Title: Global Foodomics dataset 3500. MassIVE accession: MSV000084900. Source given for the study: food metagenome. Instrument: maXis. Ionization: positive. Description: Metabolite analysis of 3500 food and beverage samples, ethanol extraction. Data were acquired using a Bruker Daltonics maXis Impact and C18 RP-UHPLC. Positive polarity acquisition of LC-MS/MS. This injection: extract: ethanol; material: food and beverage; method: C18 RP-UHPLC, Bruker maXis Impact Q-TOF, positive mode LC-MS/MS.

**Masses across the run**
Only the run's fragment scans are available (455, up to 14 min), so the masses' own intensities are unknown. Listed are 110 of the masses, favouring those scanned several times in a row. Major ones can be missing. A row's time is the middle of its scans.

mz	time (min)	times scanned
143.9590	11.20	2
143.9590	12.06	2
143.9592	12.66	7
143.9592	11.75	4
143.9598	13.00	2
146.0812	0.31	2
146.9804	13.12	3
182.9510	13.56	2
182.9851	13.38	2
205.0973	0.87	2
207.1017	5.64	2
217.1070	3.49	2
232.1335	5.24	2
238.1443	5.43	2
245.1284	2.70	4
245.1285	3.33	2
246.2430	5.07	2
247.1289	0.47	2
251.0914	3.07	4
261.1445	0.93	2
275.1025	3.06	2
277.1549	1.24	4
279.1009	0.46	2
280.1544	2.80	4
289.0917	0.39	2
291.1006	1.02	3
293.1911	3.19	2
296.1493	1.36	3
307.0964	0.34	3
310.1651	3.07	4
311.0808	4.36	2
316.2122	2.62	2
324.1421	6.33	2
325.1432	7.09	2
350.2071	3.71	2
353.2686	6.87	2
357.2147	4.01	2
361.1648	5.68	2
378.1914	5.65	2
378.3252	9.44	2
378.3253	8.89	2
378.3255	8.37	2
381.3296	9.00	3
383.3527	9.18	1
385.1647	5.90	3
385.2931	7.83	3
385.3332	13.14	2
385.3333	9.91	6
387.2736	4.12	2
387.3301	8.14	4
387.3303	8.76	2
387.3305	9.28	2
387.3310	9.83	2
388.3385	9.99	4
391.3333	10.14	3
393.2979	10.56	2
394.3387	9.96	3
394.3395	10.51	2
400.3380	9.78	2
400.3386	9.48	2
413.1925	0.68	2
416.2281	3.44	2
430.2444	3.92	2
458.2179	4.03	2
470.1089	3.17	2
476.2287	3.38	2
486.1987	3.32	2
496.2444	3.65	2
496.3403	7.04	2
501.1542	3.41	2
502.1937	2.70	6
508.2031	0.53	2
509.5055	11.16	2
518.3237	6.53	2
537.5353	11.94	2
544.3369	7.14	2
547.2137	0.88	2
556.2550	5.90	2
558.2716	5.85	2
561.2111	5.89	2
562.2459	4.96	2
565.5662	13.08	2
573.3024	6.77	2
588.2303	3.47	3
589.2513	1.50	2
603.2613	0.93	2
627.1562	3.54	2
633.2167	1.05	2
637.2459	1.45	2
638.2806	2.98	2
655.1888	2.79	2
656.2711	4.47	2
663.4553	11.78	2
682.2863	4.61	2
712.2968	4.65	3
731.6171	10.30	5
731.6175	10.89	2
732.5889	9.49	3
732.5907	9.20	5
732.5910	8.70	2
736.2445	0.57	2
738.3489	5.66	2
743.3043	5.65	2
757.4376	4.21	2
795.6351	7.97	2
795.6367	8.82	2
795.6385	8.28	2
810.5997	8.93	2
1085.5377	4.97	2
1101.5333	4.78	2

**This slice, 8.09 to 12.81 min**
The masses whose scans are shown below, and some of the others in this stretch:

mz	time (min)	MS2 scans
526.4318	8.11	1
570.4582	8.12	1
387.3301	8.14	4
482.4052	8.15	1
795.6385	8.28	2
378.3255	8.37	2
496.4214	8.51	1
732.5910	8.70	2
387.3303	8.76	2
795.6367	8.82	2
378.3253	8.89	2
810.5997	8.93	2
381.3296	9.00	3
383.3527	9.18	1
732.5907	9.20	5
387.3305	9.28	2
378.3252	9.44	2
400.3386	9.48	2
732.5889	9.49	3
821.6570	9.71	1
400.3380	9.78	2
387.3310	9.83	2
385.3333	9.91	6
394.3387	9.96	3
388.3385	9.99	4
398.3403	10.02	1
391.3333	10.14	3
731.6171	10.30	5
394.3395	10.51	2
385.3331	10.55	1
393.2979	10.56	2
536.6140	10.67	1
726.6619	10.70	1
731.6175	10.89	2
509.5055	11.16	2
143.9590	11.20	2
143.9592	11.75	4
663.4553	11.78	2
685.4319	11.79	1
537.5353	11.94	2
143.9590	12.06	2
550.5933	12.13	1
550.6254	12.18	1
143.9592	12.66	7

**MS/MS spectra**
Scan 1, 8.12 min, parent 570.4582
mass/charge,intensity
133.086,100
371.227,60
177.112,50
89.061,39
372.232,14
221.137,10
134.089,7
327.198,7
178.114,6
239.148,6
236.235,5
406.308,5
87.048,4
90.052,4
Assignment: Best ion formula, uncertain: C29H64NO9+. This scan alone may not settle the call. (p = 0.70).
Peaks: 371.227 C16H35O9+; 177.112 C8H17O4+; 133.086 C6H13O3+

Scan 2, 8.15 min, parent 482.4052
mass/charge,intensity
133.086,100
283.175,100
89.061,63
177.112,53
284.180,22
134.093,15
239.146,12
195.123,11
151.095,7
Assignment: Ion C25H56NO7+, likely [M+NH4]+ of C25H52O7; structure open. (p = 0.88).
Ranked candidates for C25H52O7 [M+NH4]+: 0.24 CCCCCCCCCCCCCOCCOCCOCCOCCOCCOCCO; 0.08 CCCCCCCCCCCC(C)OCCOCCOCCOCCOCCOCCO (in silico); 0.68 not listed
Peaks: 283.175 C12H27O7+; 195.123 C8H19O5+

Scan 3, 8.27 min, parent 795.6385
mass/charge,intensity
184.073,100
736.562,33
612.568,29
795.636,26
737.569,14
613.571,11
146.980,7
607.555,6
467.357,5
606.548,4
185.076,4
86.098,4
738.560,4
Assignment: Best ion formula, uncertain: C44H89N2NaO6P+. (p = 0.90).
Peaks: 795.636 C44H89N2NaO6P+ precursor; 736.562 C41H80NNaO6P+ (C3H9N lost); 612.568 C39H75NNaO2+

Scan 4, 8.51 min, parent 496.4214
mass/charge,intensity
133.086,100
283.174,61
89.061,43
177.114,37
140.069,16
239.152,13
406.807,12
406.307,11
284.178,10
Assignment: The ion is C26H58NO7+. (p = 0.92).
Peaks: 283.174 C12H27O7+

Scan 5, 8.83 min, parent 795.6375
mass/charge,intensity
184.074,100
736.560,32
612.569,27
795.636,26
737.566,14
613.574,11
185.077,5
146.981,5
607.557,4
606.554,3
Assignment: Best ion formula, uncertain: C44H89N2NaO6P+. (p = 0.90).
Peaks: 795.636 C44H89N2NaO6P+ precursor; 736.560 C41H80NNaO6P+ (C3H9N lost); 612.569 C39H75NNaO2+; 146.981 C2H5NaO4P+

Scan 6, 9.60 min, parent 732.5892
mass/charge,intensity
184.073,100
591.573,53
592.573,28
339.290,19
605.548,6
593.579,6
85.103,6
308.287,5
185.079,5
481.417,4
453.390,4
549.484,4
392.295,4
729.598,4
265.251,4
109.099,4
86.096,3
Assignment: The ion is C41H83NO7P+. (p = 0.98). Likely class: Glycerophospholipids.
Peaks: 605.548 C39H73O4+; 591.573 C39H75O3+; 339.290 C21H39O3+; 184.073 C5H15NO4P+

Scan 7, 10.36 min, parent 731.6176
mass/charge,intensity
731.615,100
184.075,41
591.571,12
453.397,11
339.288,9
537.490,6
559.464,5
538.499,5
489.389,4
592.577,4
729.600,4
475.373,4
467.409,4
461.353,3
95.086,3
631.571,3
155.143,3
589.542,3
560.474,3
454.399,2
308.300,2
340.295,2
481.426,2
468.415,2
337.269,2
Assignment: By mass alone: 155.143 C10H19O+, 95.086 C7H11+.

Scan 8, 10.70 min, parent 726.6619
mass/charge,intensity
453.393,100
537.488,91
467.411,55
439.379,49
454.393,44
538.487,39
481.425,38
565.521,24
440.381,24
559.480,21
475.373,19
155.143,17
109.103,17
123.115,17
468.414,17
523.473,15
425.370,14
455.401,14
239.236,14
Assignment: The ion is C44H88NO6+. (p = 1.00).
Peaks: 565.521 C36H69O4+; 537.488 C34H65O4+; 523.473 C33H63O4+; 481.425 C30H57O4+; 467.411 C29H55O4+; 453.393 C28H53O4+; 439.379 C27H51O4+; 155.143 C10H19O+

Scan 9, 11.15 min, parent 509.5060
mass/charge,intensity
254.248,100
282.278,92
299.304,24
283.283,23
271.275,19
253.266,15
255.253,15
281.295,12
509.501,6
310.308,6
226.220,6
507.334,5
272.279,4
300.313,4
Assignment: [M+H]+ of C32H64N2O2; a weak lead is N-[2-(tetradecanoylamino)ethyl]hexadecanamide, CCCCCCCCCCCCCCCC(=O)NCCNC(=O)CCCCCCCCCCCCC or something close to it. (p = 0.50). Likely class: Fatty Acyls.
Peaks: 509.501 C32H65N2O2+ precursor; 282.278 C18H36NO+; 281.295 C18H37N2+; 271.275 C16H35N2O+; 254.248 C16H32NO+

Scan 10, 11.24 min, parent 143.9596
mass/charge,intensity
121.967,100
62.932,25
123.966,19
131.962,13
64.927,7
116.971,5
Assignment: Likely inorganic or metal-containing ion. (p = 0.80)

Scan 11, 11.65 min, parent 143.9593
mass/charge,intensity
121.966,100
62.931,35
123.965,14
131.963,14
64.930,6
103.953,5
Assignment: Likely inorganic or metal-containing ion. (p = 0.80)

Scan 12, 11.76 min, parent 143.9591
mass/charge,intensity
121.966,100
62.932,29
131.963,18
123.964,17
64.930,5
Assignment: Likely inorganic or metal-containing ion. (p = 0.80)

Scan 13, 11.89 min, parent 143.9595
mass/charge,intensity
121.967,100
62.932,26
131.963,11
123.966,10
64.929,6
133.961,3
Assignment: Likely inorganic or metal-containing ion. (p = 0.80)

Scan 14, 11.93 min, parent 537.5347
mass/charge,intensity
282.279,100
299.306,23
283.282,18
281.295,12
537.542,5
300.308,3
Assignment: [M+H]+ of C34H68N2O2; a weak lead is N-[2-(hexadecanoylamino)ethyl]hexadecanamide, CCCCCCCCCCCCCCCC(=O)NCCNC(=O)CCCCCCCCCCCCCCC or something close to it. (p = 0.68).
Peaks: 537.542 C34H69N2O2+ precursor; 299.306 C18H39N2O+; 282.279 C18H36NO+; 281.295 C18H37N2+

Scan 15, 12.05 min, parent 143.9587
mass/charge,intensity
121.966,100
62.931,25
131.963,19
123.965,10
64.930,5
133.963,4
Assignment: Likely inorganic or metal-containing ion. (p = 0.80)

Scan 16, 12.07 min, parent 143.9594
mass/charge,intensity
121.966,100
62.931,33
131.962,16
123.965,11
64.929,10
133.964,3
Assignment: Likely inorganic or metal-containing ion. (p = 0.80)

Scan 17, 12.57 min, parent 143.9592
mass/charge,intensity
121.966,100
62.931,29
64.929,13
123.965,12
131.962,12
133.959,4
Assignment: Likely inorganic or metal-containing ion. (p = 0.80)

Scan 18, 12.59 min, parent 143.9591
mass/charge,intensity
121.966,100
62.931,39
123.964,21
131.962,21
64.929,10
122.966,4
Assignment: Likely inorganic or metal-containing ion. (p = 0.80)

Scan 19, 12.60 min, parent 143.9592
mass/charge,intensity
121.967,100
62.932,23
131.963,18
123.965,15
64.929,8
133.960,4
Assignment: Likely inorganic or metal-containing ion. (p = 0.80)

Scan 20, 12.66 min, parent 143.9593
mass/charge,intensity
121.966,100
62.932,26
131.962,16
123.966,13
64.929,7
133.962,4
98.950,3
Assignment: Likely inorganic or metal-containing ion. (p = 0.80)

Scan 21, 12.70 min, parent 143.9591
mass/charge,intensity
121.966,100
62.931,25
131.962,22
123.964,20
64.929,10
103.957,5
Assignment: Likely inorganic or metal-containing ion. (p = 0.80)

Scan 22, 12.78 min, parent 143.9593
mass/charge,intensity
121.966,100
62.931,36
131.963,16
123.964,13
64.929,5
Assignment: Likely inorganic or metal-containing ion. (p = 0.80)

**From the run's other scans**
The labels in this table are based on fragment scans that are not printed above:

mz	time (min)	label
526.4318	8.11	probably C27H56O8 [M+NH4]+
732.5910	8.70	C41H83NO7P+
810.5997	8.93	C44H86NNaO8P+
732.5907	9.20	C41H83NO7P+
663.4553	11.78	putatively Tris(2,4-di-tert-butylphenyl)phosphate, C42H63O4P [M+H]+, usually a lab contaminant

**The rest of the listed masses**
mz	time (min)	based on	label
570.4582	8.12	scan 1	tentatively C29H64NO9+
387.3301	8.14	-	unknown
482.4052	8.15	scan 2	probably C25H52O7 [M+NH4]+
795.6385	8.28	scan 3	tentatively C44H89N2NaO6P+
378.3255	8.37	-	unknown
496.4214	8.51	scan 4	C26H58NO7+
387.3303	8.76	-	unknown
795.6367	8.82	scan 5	tentatively C44H89N2NaO6P+
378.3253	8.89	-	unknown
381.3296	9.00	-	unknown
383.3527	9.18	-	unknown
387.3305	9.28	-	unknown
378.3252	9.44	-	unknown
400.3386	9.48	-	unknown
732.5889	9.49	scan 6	C41H83NO7P+
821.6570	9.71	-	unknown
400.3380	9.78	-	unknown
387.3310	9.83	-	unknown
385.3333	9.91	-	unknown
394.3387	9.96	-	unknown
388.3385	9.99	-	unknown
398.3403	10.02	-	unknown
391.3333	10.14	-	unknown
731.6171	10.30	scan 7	unknown
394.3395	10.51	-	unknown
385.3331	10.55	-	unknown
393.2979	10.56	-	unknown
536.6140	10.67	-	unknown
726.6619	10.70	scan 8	C44H88NO6+
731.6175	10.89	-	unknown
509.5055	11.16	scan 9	tentatively N-[2-(tetradecanoylamino)ethyl]hexadecanamide or an isomer, C32H64N2O2 [M+H]+, usually a lab contaminant
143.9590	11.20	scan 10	probably an inorganic or metal-containing ion
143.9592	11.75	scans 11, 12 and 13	probably an inorganic or metal-containing ion
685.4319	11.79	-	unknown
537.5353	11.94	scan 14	tentatively N-[2-(hexadecanoylamino)ethyl]hexadecanamide or an isomer, C34H68N2O2 [M+H]+, usually a lab contaminant
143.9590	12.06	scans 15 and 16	probably an inorganic or metal-containing ion
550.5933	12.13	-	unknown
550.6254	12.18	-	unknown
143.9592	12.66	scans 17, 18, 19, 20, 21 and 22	probably an inorganic or metal-containing ion